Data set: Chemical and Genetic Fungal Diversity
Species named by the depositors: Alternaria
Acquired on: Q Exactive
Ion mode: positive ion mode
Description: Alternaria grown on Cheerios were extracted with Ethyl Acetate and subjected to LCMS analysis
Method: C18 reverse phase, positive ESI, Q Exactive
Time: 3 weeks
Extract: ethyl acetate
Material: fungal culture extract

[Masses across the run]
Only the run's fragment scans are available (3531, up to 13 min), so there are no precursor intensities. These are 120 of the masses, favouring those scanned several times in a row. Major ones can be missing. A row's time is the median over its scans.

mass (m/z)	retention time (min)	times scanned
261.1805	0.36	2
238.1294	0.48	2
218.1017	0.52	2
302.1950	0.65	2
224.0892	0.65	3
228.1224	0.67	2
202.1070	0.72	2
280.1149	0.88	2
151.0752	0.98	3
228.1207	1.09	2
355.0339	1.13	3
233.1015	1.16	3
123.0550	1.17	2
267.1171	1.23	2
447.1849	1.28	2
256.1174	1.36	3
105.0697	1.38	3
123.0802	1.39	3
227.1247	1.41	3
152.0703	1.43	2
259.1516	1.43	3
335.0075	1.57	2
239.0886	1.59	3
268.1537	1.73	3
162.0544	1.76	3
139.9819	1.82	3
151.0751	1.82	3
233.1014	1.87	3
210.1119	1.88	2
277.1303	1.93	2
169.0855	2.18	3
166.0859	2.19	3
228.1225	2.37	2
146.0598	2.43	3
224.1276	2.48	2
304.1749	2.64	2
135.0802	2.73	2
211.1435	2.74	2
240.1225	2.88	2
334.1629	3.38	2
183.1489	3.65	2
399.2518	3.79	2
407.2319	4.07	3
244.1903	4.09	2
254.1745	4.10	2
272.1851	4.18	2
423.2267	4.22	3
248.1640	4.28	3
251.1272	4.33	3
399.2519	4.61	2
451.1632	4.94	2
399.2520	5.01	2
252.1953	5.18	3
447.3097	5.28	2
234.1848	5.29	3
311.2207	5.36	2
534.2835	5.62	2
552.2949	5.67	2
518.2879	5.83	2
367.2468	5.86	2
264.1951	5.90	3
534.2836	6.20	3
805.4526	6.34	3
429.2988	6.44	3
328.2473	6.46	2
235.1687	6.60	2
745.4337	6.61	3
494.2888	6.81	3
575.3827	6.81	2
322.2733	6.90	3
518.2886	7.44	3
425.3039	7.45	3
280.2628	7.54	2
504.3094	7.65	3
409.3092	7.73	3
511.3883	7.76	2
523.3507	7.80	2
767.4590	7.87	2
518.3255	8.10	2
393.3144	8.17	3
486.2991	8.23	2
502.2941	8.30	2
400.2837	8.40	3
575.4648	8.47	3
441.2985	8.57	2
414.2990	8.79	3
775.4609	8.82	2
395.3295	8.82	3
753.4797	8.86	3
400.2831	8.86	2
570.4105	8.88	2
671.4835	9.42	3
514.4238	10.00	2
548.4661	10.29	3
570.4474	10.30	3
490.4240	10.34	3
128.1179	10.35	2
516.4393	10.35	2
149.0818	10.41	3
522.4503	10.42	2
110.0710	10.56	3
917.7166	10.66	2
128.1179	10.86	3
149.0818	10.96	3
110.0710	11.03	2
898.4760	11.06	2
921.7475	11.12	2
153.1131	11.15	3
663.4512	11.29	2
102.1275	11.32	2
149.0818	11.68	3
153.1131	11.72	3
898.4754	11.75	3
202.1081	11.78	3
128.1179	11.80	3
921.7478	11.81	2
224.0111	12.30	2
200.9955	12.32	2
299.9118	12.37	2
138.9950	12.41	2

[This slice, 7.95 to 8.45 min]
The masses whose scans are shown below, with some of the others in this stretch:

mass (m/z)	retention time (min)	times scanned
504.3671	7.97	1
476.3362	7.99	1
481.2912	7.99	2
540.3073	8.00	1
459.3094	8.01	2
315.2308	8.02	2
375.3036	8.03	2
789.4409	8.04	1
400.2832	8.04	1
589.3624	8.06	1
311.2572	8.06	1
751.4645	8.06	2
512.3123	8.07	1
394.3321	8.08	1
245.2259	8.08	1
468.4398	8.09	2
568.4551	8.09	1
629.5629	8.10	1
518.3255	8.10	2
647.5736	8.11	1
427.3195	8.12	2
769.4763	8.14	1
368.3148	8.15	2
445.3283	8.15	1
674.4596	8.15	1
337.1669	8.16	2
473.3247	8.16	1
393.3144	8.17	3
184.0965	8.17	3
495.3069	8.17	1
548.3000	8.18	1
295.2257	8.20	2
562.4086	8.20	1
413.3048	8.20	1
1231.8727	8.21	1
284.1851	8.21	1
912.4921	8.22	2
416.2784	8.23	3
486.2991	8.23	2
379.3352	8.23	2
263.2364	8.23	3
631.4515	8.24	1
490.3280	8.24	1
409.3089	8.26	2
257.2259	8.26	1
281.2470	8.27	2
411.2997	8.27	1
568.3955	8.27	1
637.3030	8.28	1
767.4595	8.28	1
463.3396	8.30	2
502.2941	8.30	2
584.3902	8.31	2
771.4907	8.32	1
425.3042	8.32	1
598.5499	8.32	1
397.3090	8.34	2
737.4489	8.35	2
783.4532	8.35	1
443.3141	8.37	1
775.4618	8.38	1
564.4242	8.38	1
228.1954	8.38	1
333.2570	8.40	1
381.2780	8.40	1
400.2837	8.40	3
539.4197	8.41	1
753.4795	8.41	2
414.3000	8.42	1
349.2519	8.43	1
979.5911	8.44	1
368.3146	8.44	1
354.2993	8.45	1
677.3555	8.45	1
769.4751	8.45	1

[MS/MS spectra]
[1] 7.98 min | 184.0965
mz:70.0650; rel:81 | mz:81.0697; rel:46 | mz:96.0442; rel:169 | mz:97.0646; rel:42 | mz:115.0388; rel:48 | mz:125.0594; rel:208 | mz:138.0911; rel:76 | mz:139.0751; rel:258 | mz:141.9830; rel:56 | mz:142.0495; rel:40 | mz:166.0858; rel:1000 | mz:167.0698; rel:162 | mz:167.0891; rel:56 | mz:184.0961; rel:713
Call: Ion C9H14NO3+, likely [M+H]+ of C9H13NO3; structure open. (p = 0.79).
Chance of each structure for C9H13NO3 [M+H]+: 3-Aipta, CC(=O)C1=C(O)C(C(C)C)NC1=O, p=0.16; none of these, p=0.84
Peaks: 70.0650 = C4H8N+ (C5H6O3 lost); 81.0697 = C6H9+ (C3H5NO3 lost); 96.0442 = C5H6NO+ (C4H8O2 lost); 97.0646 = C6H9O+ (C3H5NO2 lost); 115.0388 = C5H7O3+ (C4H7N lost); 125.0594 = C7H9O2+ (C2H5NO lost); 138.0911 = C8H12NO+ (CH2O2 lost); 139.0751 = C8H11O2+ (CH3NO lost); 142.0495 = C6H8NO3+ (C3H6 lost); 166.0858 = C9H12NO2+ (H2O lost); 167.0698 = C9H11O3+ (NH3 lost); 184.0961 = C9H14NO3+ precursor

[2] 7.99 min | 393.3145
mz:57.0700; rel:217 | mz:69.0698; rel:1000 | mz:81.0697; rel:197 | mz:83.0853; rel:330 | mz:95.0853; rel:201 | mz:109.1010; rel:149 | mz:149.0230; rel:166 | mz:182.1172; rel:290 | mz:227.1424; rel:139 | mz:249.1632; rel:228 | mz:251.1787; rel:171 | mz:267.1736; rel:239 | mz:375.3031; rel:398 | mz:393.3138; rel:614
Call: The ion is C28H41O+. (p = 0.96).
Peaks: 57.0700 = C4H9+; 69.0698 = C5H9+; 81.0697 = C6H9+; 83.0853 = C6H11+; 95.0853 = C7H11+; 109.1010 = C8H13+; 227.1424 = C16H19O+ (C12H22 lost); 249.1632 = C19H21+ (C9H20O lost); 251.1787 = C19H23+ (C9H18O lost); 267.1736 = C19H23O+ (C9H18 lost); 375.3031 = C28H39+ (H2O lost); 393.3138 = C28H41O+ precursor

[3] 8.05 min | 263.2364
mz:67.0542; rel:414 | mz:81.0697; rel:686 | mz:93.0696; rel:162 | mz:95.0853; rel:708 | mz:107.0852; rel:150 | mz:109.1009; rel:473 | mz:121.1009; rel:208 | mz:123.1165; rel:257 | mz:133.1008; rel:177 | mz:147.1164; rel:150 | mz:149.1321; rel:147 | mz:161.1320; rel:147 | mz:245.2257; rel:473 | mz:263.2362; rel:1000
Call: The ion is C18H31O+. (p = 1.00). Class: Fatty Acyls.
Peaks: 67.0542 = C5H7+ (C13H24O lost); 81.0697 = C6H9+ (C12H22O lost); 93.0696 = C7H9+ (C11H22O lost); 95.0853 = C7H11+ (C11H20O lost); 107.0852 = C8H11+ (C10H20O lost); 109.1009 = C8H13+ (C10H18O lost); 121.1009 = C9H13+ (C9H18O lost); 123.1165 = C9H15+ (C9H16O lost); 133.1008 = C10H13+ (C8H18O lost); 147.1164 = C11H15+ (C7H16O lost); 149.1321 = C11H17+ (C7H14O lost); 161.1320 = C12H17+ (C6H14O lost); 245.2257 = C18H29+ (H2O lost); 263.2362 = C18H31O+ precursor

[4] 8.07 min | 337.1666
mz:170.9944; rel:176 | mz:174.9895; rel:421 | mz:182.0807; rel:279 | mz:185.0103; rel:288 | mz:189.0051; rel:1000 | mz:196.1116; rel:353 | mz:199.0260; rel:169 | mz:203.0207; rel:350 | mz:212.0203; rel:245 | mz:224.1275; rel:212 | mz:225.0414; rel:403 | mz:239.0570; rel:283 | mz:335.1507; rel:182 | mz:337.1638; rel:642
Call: Likely metal adduct ion. (p = 0.88)

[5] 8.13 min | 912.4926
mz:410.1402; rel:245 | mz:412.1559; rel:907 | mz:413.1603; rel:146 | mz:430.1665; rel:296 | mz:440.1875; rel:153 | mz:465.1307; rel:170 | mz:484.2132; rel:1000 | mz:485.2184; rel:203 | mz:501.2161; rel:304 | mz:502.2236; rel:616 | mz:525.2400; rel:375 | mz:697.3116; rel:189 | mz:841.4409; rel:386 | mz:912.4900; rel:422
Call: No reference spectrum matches. No confident formula.

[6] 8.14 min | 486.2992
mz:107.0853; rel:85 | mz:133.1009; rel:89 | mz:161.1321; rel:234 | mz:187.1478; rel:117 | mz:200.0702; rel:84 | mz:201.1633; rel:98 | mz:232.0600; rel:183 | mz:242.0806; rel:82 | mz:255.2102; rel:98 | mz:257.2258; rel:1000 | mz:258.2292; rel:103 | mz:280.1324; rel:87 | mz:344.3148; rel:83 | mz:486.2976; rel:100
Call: The ion is C32H40NO3+. Another ion of the same compound would help confirm this. (p = 0.92).
Peaks: 107.0853 = C8H11+; 133.1009 = C10H13+; 161.1321 = C12H17+; 187.1478 = C14H19+; 200.0702 = C12H10NO2+; 201.1633 = C15H21+; 242.0806 = C14H12NO3+; 255.2102 = C19H27+; 257.2258 = C19H29+; 280.1324 = C18H18NO2+; 486.2976 = C32H40NO3+ precursor

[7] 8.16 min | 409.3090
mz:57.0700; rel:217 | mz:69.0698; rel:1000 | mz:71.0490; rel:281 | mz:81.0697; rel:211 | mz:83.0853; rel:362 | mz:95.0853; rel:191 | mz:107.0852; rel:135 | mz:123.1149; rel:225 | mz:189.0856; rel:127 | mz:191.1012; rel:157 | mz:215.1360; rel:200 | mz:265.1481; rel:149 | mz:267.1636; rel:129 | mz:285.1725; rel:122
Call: Tentative composition C28H41O2+. Possibly formed in the source. (p = 0.56).
Peaks: 57.0700 = C4H9+; 69.0698 = C5H9+; 71.0490 = C4H7O+; 81.0697 = C6H9+; 83.0853 = C6H11+; 95.0853 = C7H11+; 107.0852 = C8H11+

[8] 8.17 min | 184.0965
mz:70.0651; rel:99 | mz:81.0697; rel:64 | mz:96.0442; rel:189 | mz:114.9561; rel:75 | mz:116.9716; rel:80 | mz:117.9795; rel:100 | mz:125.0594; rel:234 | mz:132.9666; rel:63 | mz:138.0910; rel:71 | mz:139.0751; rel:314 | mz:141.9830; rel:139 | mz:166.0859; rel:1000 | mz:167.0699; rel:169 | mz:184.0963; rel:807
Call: Ion C9H14NO3+, likely [M+H]+ of C9H13NO3; structure open. (p = 0.78).
Chance of each structure for C9H13NO3 [M+H]+: 3-Aipta, CC(=O)C1=C(O)C(C(C)C)NC1=O, p=0.16; none of these, p=0.84
Peaks: 70.0651 = C4H8N+ (C5H6O3 lost); 81.0697 = C6H9+ (C3H5NO3 lost); 96.0442 = C5H6NO+ (C4H8O2 lost); 125.0594 = C7H9O2+ (C2H5NO lost); 138.0910 = C8H12NO+ (CH2O2 lost); 139.0751 = C8H11O2+ (CH3NO lost); 166.0859 = C9H12NO2+ (H2O lost); 167.0699 = C9H11O3+ (NH3 lost); 184.0963 = C9H14NO3+ precursor

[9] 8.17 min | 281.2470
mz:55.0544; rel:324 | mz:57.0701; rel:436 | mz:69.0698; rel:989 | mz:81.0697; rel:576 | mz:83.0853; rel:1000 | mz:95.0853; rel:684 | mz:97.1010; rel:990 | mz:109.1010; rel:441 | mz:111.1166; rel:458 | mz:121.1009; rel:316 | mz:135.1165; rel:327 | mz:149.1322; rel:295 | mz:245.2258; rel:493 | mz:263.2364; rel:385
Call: [M+H]+ of FA 18:2, C18H32O2; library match, given at the level the spectrum supports.
Peaks: 57.0701 = C4H9+; 69.0698 = C5H9+; 81.0697 = C6H9+; 83.0853 = C6H11+ (C12H22O2 lost); 95.0853 = C7H11+ (C11H22O2 lost); 97.1010 = C7H13+ (C11H20O2 lost); 109.1010 = C8H13+ (C10H20O2 lost); 111.1166 = C8H15+ (C10H18O2 lost); 121.1009 = C9H13+ (C9H20O2 lost); 135.1165 = C10H15+ (C8H18O2 lost); 149.1322 = C11H17+ (C7H16O2 lost); 245.2258 = C18H29+ (2 H2O lost); 263.2364 = C18H31O+ (H2O lost)

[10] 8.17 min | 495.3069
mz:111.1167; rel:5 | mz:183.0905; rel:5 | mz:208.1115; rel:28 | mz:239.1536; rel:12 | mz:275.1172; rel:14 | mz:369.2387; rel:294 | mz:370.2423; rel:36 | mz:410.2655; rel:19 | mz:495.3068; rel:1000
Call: The ion is C29H44NaO5+. Another ion of the same compound would help confirm this. (p = 0.96).
Peaks: 369.2387 = C22H34NaO3+ (C7H10O2 lost); 495.3068 = C29H44NaO5+ precursor

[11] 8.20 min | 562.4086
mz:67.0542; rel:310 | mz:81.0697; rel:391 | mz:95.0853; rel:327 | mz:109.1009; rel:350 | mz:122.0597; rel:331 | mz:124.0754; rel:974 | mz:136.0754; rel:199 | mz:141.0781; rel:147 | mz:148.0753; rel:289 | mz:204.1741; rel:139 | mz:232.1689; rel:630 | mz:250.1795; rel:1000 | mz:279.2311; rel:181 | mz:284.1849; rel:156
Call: Precursor ion composition C33H56NO6+; no structure assigned.
Peaks: 67.0542 = C5H7+; 81.0697 = C6H9+; 95.0853 = C7H11+; 109.1009 = C8H13+; 204.1741 = C14H22N+; 232.1689 = C15H22NO+; 250.1795 = C15H24NO2+; 279.2311 = C18H31O2+; 284.1849 = C15H26NO4+

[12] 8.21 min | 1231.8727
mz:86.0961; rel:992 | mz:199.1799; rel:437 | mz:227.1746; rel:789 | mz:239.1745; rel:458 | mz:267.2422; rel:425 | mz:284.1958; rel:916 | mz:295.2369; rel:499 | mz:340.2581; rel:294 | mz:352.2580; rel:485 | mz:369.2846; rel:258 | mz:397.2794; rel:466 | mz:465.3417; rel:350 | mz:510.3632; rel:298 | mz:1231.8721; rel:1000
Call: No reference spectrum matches. No confident formula. By mass alone: 86.0961 C5H12N+. Often a marker: 86.0961 (leucine or isoleucine immonium); isomers are possible.

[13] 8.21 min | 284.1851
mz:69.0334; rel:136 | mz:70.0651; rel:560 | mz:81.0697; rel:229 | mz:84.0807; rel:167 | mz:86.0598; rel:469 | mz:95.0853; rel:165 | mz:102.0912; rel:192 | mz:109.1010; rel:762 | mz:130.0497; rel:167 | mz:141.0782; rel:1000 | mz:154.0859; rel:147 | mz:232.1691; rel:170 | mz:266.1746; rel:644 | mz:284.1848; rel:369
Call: The ion is C15H26NO4+. (p = 0.99).
Peaks: 69.0334 = C4H5O+; 70.0651 = C4H8N+; 81.0697 = C6H9+; 84.0807 = C5H10N+; 86.0598 = C4H8NO+ (C11H18O3 lost); 95.0853 = C7H11+ (C8H15NO4 lost); 102.0912 = C5H12NO+ (C10H14O3 lost); 109.1010 = C8H13+ (C7H13NO4 lost); 130.0497 = C5H8NO3+ (C10H18O lost); 154.0859 = C8H12NO2+ (C7H14O2 lost); 266.1746 = C15H24NO3+ (H2O lost); 284.1848 = C15H26NO4+ precursor

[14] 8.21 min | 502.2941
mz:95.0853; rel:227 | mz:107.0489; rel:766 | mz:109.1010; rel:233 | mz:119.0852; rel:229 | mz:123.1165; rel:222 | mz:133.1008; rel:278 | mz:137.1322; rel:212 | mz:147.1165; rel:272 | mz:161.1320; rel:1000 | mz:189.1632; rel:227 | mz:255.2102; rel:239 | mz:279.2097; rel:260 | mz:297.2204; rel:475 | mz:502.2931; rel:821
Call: Ion C32H40NO4+, likely [M+H]+ of C32H39NO4; structure open. (p = 0.84).
Chance of each structure for C32H39NO4 [M+H]+: C=CC1(C)C=C(C)C2C3C(Oc4ccc(cc4)CC4C(=O)NC(=O)C4C(=O)C31)C1C(C)CC(C)CC21C, p=0.08; CC1=CC2(C)C(C)OC3=C4C(=O)NC(=O)C4Cc4ccc(cc4)OC4C(C32)C1C1(C)CC(C)CC(C)C41, p=0.06; none of these, p=0.86
Peaks: 95.0853 = C7H11+; 107.0489 = C7H7O+; 109.1010 = C8H13+; 119.0852 = C9H11+; 123.1165 = C9H15+; 133.1008 = C10H13+; 137.1322 = C10H17+; 147.1165 = C11H15+; 161.1320 = C12H17+; 189.1632 = C14H21+; 255.2102 = C19H27+; 279.2097 = C21H27+; 297.2204 = C21H29O+; 502.2931 = C32H40NO4+ precursor

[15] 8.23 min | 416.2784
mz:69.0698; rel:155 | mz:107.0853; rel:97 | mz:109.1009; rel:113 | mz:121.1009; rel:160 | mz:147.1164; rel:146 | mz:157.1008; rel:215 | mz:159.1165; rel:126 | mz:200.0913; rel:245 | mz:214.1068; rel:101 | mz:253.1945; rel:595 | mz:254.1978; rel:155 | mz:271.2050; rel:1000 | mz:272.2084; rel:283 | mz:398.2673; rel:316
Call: Ion C25H38NO4+, likely [M+H]+ of C25H37NO4; structure open. (p = 0.97).
Chance of each structure for C25H37NO4 [M+H]+: CC1CC(C)C2C(C=CC(C3(C)OC3C)C2C(=O)C2=C(O)C(C(C)C)N(C)C2=O)C1, p=0.35; none of these, p=0.65
Peaks: 69.0698 = C5H9+; 107.0853 = C8H11+; 109.1009 = C8H13+; 121.1009 = C9H13+; 147.1164 = C11H15+; 157.1008 = C12H13+; 159.1165 = C12H15+; 200.0913 = C9H14NO4+; 214.1068 = C10H16NO4+; 253.1945 = C19H25+ (C6H13NO4 lost); 271.2050 = C19H27O+ (C6H11NO3 lost); 398.2673 = C25H36NO3+ (H2O lost)

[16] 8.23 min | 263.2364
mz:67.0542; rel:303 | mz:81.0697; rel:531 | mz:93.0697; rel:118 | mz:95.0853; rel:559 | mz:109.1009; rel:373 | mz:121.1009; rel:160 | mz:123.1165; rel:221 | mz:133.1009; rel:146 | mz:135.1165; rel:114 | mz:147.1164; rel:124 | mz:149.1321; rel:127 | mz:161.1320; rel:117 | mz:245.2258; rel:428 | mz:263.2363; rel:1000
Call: The ion is C18H31O+. (p = 1.00).
Peaks: 67.0542 = C5H7+ (C13H24O lost); 81.0697 = C6H9+ (C12H22O lost); 93.0697 = C7H9+ (C11H22O lost); 95.0853 = C7H11+ (C11H20O lost); 109.1009 = C8H13+ (C10H18O lost); 121.1009 = C9H13+ (C9H18O lost); 123.1165 = C9H15+ (C9H16O lost); 133.1009 = C10H13+ (C8H18O lost); 135.1165 = C10H15+ (C8H16O lost); 147.1164 = C11H15+ (C7H16O lost); 149.1321 = C11H17+ (C7H14O lost); 161.1320 = C12H17+ (C6H14O lost); 245.2258 = C18H29+ (H2O lost); 263.2363 = C18H31O+ precursor

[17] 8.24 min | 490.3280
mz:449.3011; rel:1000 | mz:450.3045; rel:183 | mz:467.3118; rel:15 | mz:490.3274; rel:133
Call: Tentative composition C30H45NNaO3+. Another ion of the same compound would help confirm this. (p = 0.61).
Peaks: 449.3011 = C28H42NaO3+ (C2H3N lost); 490.3274 = C30H45NNaO3+ precursor

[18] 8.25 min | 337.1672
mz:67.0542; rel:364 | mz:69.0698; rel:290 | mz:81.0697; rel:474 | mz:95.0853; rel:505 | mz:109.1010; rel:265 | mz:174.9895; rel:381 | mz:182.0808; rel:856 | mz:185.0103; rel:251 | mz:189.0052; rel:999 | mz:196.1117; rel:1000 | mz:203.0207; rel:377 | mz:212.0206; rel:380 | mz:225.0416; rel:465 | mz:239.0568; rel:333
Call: Reads as calcium adduct ion (CaC15H27N3O3+). (p = 0.52)

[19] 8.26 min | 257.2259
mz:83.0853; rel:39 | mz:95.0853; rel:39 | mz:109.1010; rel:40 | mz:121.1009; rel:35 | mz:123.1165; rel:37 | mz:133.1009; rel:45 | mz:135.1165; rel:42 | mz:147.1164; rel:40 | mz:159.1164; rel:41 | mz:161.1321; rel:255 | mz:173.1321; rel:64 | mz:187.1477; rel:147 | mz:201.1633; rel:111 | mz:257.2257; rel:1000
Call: The ion is C19H29+. (p = 0.99).
Peaks: 83.0853 = C6H11+ (C13H18 lost); 95.0853 = C7H11+ (C12H18 lost); 109.1010 = C8H13+ (C11H16 lost); 121.1009 = C9H13+ (C10H16 lost); 123.1165 = C9H15+ (C10H14 lost); 133.1009 = C10H13+ (C9H16 lost); 135.1165 = C10H15+ (C9H14 lost); 147.1164 = C11H15+ (C8H14 lost); 159.1164 = C12H15+ (C7H14 lost); 161.1321 = C12H17+ (C7H12 lost); 173.1321 = C13H17+ (C6H12 lost); 187.1477 = C14H19+ (C5H10 lost); 201.1633 = C15H21+ (C4H8 lost); 257.2257 = C19H29+ precursor

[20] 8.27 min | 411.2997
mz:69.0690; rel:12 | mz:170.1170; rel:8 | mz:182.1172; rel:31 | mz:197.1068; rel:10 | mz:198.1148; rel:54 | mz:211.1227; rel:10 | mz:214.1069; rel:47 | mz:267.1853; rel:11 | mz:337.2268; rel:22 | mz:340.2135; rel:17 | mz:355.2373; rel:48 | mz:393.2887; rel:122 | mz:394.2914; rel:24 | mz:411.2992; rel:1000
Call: Formula C26H38N2O2 ([M+H]+), rings plus double bonds: 9. No structure assigned.
Peaks: 69.0690 = C5H9+; 170.1170 = C9H16NO2+; 182.1172 = C10H16NO2+; 197.1068 = C13H13N2+; 198.1148 = C13H14N2+•; 211.1227 = C14H15N2+; 267.1853 = C18H23N2+ (C8H16O2 lost); 337.2268 = C22H29N2O+ (C4H10O lost); 340.2135 = C21H28N2O2+•; 355.2373 = C22H31N2O2+ (C4H8 lost); 393.2887 = C26H37N2O+ (H2O lost); 411.2992 = C26H39N2O2+ precursor

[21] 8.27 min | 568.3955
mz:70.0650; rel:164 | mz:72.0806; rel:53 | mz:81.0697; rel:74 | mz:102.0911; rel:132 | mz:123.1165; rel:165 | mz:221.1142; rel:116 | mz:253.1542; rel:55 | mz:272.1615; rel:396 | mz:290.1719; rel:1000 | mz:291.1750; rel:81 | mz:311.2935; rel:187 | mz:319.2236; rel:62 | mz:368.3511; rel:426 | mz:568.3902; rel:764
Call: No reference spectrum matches. No confident formula. By mass alone: 123.1165 C9H15+, 102.0911 C5H12NO+, 81.0697 C6H9+, 72.0806 C4H10N+, 70.0650 C4H8N+. Often a marker: 70.0650 (proline immonium); isomers are possible.

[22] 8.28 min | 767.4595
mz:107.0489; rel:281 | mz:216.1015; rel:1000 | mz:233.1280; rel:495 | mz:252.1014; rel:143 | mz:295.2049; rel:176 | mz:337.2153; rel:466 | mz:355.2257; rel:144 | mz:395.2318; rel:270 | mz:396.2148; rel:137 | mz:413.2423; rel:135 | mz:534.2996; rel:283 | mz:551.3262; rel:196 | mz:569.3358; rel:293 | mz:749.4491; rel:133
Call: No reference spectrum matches. No confident formula. Precursor loses H2O to 749.4491. By mass alone: 107.0489 C7H7O+.

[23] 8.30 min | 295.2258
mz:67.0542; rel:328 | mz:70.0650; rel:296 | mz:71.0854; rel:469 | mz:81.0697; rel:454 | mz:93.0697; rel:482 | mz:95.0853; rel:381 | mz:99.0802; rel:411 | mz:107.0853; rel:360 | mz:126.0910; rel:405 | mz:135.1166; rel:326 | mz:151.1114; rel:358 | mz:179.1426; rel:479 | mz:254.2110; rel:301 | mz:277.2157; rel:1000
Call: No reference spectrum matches. No confident formula. Precursor loses H2O to 277.2157. By mass alone: 151.1114 C10H15O+, 135.1166 C10H15+, 107.0853 C8H11+, 99.0802 C6H11O+, 95.0853 C7H11+, 93.0697 C7H9+, 81.0697 C6H9+, 71.0854 C5H11+, 70.0650 C4H8N+, 67.0542 C5H7+. Often a marker: 70.0650 (proline immonium); isomers are possible.

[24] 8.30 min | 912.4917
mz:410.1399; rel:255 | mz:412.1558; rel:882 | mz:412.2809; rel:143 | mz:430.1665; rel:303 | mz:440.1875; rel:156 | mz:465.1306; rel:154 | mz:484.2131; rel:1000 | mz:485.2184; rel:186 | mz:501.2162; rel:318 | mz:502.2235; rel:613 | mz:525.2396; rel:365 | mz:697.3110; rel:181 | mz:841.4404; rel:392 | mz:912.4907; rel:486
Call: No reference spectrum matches. No confident formula.

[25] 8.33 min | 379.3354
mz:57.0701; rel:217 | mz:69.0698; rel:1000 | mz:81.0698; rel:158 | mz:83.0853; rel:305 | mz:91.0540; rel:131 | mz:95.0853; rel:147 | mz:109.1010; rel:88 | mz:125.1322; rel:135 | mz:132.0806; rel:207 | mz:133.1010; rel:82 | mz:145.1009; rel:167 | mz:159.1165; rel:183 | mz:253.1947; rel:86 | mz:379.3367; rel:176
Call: The ion is C28H43+. (p = 1.00). Class: Steroids and steroid derivatives.
Chance of each structure: Ergosterol, CC(C)C(C)C=CC(C)C1CCC2C3=CC=C4CC(O)CCC4(C)C3CCC21C as [M+H-H2O]+, p=0.26; CC(C)C(C)C=CC(C)C1CCC2C3C(O)C=C4CC(O)CCC4(C)C3CCC12C as [M+H-2H2O]+, p=0.08; CC1=C(C=CC2=CCCC3(C)C2CCC3C(C)C=CC(C)C(C)C)CC(O)CC1 as [M+H-H2O]+, p=0.04; ergosta-7,22-diene-3beta,6beta-diol, CC(C)C(C)C=CC(C)C1CCC2C3=CC(O)C4CC(O)CCC4(C)C3CCC21C as [M+H-2H2O]+, p=0.03; none of these, p=0.59
Peaks: 57.0701 = C4H9+; 69.0698 = C5H9+; 81.0698 = C6H9+; 83.0853 = C6H11+; 91.0540 = C7H7+; 95.0853 = C7H11+; 109.1010 = C8H13+; 125.1322 = C9H17+; 133.1010 = C10H13+; 145.1009 = C11H13+; 159.1165 = C12H15+; 253.1947 = C19H25+ (C9H18 lost); 379.3367 = C28H43+ precursor

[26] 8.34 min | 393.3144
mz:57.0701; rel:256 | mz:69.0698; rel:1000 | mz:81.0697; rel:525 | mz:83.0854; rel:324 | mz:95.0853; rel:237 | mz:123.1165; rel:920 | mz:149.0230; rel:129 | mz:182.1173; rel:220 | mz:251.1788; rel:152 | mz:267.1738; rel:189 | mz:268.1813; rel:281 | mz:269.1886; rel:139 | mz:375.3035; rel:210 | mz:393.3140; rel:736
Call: The ion is C28H41O+. (p = 1.00). Class: Steroids and steroid derivatives.
Peaks: 57.0701 = C4H9+; 69.0698 = C5H9+; 81.0697 = C6H9+; 83.0854 = C6H11+; 95.0853 = C7H11+; 123.1165 = C9H15+; 251.1788 = C19H23+ (C9H18O lost); 267.1738 = C19H23O+ (C9H18 lost); 268.1813 = C19H24O+•; 269.1886 = C19H25O+ (C9H16 lost); 375.3035 = C28H39+ (H2O lost); 393.3140 = C28H41O+ precursor

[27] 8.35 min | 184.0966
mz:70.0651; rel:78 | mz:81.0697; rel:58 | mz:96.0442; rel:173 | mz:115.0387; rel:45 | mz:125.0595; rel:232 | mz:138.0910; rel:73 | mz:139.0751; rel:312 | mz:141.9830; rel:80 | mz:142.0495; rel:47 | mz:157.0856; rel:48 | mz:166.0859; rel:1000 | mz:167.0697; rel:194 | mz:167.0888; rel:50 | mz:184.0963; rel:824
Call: Ion C9H14NO3+, likely [M+H]+ of C9H13NO3; structure open. (p = 0.79).
Chance of each structure for C9H13NO3 [M+H]+: 3-Aipta, CC(=O)C1=C(O)C(C(C)C)NC1=O, p=0.16; none of these, p=0.84
Peaks: 70.0651 = C4H8N+ (C5H6O3 lost); 81.0697 = C6H9+ (C3H5NO3 lost); 96.0442 = C5H6NO+ (C4H8O2 lost); 115.0387 = C5H7O3+ (C4H7N lost); 125.0595 = C7H9O2+ (C2H5NO lost); 138.0910 = C8H12NO+ (CH2O2 lost); 139.0751 = C8H11O2+ (CH3NO lost); 142.0495 = C6H8NO3+ (C3H6 lost); 157.0856 = C8H13O3+ (HCN lost); 166.0859 = C9H12NO2+ (H2O lost); 167.0697 = C9H11O3+ (NH3 lost); 184.0963 = C9H14NO3+ precursor

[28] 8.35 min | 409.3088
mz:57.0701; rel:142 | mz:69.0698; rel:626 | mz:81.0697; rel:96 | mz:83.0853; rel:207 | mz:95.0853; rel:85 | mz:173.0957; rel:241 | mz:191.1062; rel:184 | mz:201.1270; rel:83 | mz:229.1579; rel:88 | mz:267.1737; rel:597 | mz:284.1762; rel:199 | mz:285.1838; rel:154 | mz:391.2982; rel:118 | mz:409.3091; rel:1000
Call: The ion is C28H41O2+. (p = 0.97).
Peaks: 57.0701 = C4H9+; 69.0698 = C5H9+; 81.0697 = C6H9+; 83.0853 = C6H11+; 95.0853 = C7H11+; 173.0957 = C12H13O+; 191.1062 = C12H15O2+; 201.1270 = C14H17O+; 229.1579 = C16H21O+ (C12H20O lost); 267.1737 = C19H23O+ (C9H18O lost); 284.1762 = C19H24O2+•; 285.1838 = C19H25O2+ (C9H16 lost); 391.2982 = C28H39O+ (H2O lost); 409.3091 = C28H41O2+ precursor

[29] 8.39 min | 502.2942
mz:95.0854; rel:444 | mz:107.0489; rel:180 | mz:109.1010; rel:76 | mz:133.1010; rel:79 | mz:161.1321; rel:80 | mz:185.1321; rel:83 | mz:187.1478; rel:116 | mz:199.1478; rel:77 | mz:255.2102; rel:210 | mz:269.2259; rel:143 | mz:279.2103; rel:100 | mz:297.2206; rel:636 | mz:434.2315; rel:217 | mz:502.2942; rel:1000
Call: [M+H]+ of C32H39NO4; a weak lead is C=CC1(C)C=C(C)C2C3C(Oc4ccc(cc4)CC4C(=O)NC(=O)C4C(=O)C31)C1C(C)CC(C)CC21C or something close to it. (p = 0.50).
Chance of each structure for C32H39NO4 [M+H]+: C=CC1(C)C=C(C)C2C3C(Oc4ccc(cc4)CC4C(=O)NC(=O)C4C(=O)C31)C1C(C)CC(C)CC21C, p=0.09; CC1=CC2(C)C(C)OC3=C4C(=O)NC(=O)C4Cc4ccc(cc4)OC4C(C32)C1C1(C)CC(C)CC(C)C41, p=0.06; none of these, p=0.85
Peaks: 95.0854 = C7H11+; 107.0489 = C7H7O+; 109.1010 = C8H13+; 133.1010 = C10H13+; 161.1321 = C12H17+; 185.1321 = C14H17+; 187.1478 = C14H19+; 199.1478 = C15H19+; 255.2102 = C19H27+; 269.2259 = C20H29+; 279.2103 = C21H27+; 297.2206 = C21H29O+; 434.2315 = C27H32NO4+ (C5H8 lost); 502.2942 = C32H40NO4+ precursor

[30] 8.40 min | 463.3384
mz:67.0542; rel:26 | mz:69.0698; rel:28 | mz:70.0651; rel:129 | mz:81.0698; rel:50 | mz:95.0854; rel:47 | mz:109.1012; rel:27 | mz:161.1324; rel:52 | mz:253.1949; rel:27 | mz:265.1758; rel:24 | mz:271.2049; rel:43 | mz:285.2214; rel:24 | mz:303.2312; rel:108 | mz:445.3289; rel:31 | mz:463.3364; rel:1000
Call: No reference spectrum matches. No confident formula. Precursor loses H2O to 445.3289. By mass alone: 161.1324 C12H17+, 109.1012 C8H13+, 95.0854 C7H11+, 81.0698 C6H9+, 70.0651 C4H8N+, 69.0698 C5H9+, 67.0542 C5H7+. Often a marker: 70.0651 (proline immonium); isomers are possible.

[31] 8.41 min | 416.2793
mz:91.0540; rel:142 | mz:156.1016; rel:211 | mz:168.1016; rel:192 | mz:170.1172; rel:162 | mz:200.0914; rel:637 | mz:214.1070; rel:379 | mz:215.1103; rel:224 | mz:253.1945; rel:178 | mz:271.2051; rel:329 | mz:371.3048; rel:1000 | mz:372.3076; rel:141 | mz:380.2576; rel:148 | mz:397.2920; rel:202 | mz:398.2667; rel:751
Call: Tentative composition C25H38NO4+. (p = 0.86).
Chance of each structure for C25H37NO4 [M+H]+: Salmeterol, OCc1cc(C(O)CNCCCCCCOCCCCc2ccccc2)ccc1O, p=0.07; Phomacin C, CC1=CC2C=C(C)C(C)C3C(CC(C)C)NC(=O)C23C(=O)C=CC(O)CC(CO)C1, p=0.04; Phomacin D, CC1=CC2C=C(C)C(C)C3C(CC(C)C)NC(=O)C23C(=O)CCC(=O)CC(CO)C1, p=0.03; none of these, p=0.86
Peaks: 91.0540 = C7H7+; 156.1016 = C8H14NO2+; 168.1016 = C9H14NO2+; 170.1172 = C9H16NO2+; 200.0914 = C9H14NO4+; 214.1070 = C10H16NO4+; 253.1945 = C19H25+ (C6H13NO4 lost); 271.2051 = C19H27O+ (C6H11NO3 lost); 380.2576 = C25H34NO2+ (2 H2O lost); 398.2667 = C25H36NO3+ (H2O lost)

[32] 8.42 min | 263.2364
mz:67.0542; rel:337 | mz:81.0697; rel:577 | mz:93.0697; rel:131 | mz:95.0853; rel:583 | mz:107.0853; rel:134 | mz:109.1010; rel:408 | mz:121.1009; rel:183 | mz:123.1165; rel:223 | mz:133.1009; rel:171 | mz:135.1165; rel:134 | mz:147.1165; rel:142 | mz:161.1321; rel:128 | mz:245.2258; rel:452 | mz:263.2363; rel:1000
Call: The ion is C18H31O+. (p = 1.00). Class: Fatty Acyls.
Peaks: 67.0542 = C5H7+ (C13H24O lost); 81.0697 = C6H9+ (C12H22O lost); 93.0697 = C7H9+ (C11H22O lost); 95.0853 = C7H11+ (C11H20O lost); 107.0853 = C8H11+ (C10H20O lost); 109.1010 = C8H13+ (C10H18O lost); 121.1009 = C9H13+ (C9H18O lost); 123.1165 = C9H15+ (C9H16O lost); 133.1009 = C10H13+ (C8H18O lost); 135.1165 = C10H15+ (C8H16O lost); 147.1165 = C11H15+ (C7H16O lost); 161.1321 = C12H17+ (C6H14O lost); 245.2258 = C18H29+ (H2O lost); 263.2363 = C18H31O+ precursor

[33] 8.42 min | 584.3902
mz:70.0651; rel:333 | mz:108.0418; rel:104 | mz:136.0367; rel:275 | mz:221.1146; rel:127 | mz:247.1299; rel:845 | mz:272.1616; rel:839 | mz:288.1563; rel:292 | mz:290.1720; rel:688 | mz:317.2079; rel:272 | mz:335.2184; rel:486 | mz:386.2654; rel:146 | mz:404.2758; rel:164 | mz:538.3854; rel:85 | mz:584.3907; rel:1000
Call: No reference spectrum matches. Candidate ion formulas, none certain: C33H53F3NO4+ 0.28. Precursor loses CH2O2 to 538.3854. By mass alone: 70.0651 C4H8N+. Often a marker: 70.0651 (proline immonium); isomers are possible.

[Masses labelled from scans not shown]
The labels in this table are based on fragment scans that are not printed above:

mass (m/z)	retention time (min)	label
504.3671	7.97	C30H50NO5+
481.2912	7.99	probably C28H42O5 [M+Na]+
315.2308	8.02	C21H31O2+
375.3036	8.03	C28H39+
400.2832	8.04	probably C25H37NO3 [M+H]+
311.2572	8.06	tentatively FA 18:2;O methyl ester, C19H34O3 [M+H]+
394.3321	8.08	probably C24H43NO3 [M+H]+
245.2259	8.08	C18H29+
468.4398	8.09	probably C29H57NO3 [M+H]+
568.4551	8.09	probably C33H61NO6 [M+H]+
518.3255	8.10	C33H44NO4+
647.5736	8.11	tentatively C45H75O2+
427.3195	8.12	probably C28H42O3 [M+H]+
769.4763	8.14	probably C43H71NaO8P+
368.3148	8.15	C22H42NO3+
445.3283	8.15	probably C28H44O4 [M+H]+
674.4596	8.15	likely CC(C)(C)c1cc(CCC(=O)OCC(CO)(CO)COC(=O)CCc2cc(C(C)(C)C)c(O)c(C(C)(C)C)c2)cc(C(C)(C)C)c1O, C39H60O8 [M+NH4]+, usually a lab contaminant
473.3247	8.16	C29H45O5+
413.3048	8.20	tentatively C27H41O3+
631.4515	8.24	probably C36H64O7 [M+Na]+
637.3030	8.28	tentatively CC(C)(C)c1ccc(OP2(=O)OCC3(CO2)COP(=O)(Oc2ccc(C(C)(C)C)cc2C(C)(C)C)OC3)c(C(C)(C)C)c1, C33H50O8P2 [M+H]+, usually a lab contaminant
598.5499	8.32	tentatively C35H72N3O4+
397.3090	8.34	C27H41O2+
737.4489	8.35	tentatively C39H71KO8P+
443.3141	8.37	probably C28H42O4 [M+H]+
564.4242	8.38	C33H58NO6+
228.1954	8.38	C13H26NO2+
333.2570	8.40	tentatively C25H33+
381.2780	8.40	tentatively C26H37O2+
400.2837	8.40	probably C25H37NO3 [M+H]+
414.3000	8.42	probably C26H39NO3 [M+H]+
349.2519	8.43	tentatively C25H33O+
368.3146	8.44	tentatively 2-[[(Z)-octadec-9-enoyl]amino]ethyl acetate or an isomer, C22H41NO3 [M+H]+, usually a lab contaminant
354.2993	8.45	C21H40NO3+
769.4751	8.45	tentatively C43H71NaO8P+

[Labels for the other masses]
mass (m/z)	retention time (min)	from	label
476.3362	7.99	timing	probably [M+NH4]+ of the molecule that gives 481.2912 (C28H42O5)
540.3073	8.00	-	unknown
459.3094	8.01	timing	probably [M+H]+ of the molecule that gives 481.2912 (C28H42O5)
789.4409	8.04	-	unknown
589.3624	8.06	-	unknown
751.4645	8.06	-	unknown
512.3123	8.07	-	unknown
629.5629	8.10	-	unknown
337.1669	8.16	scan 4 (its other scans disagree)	probably a metal adduct ion
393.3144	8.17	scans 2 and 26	C28H41O+
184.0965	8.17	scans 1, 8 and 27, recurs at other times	probably C9H13NO3 [M+H]+ (perhaps background, or a peak's tail)
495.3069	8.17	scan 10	probably C29H44NaO5+
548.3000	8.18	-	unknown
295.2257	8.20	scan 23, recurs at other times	unknown (perhaps background, or a peak's tail)
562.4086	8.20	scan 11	C33H56NO6+
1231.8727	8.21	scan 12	unknown
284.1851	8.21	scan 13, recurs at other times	C15H26NO4+ (perhaps background, or a peak's tail)
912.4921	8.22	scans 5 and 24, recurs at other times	unknown (perhaps background, or a peak's tail)
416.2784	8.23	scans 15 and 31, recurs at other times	probably C25H37NO4 [M+H]+ (perhaps background, or a peak's tail)
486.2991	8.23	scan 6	probably C32H40NO3+
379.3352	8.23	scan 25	C28H43+
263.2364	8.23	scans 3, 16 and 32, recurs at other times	C18H31O+ (perhaps background, or a peak's tail)
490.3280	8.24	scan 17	tentatively C30H45NNaO3+
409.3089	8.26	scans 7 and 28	tentatively C28H41O2+
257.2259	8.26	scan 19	C19H29+
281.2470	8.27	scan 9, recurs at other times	putatively FA 18:2, C18H32O2 [M+H]+ (perhaps background, or a peak's tail)
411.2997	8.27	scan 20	probably C26H38N2O2 [M+H]+
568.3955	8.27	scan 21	unknown
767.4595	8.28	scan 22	unknown
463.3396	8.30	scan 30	unknown
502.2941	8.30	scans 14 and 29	tentatively C=CC1(C)C=C(C)C2C3C(Oc4ccc(cc4)CC4C(=O)NC(=O)C4C(=O)C31)C1C(C)CC(C)CC21C or an isomer, C32H39NO4 [M+H]+
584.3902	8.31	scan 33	unknown
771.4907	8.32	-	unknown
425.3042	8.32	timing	probably [M+H-H2O]+ of the molecule that gives 443.3141 (C28H42O4)
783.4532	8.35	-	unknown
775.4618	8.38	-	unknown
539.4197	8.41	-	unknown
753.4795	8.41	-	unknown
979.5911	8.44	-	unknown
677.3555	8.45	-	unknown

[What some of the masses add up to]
- At 7.99 min, 3 masses probably come from one molecule, C28H42O5: 481.2912 [M+Na]+, 459.3094 [M+H]+ and 476.3362 [M+NH4]+.
- At 8.37 min, 2 masses probably come from one molecule, C28H42O4: 443.3141 [M+H]+ and 425.3042 [M+H-H2O]+.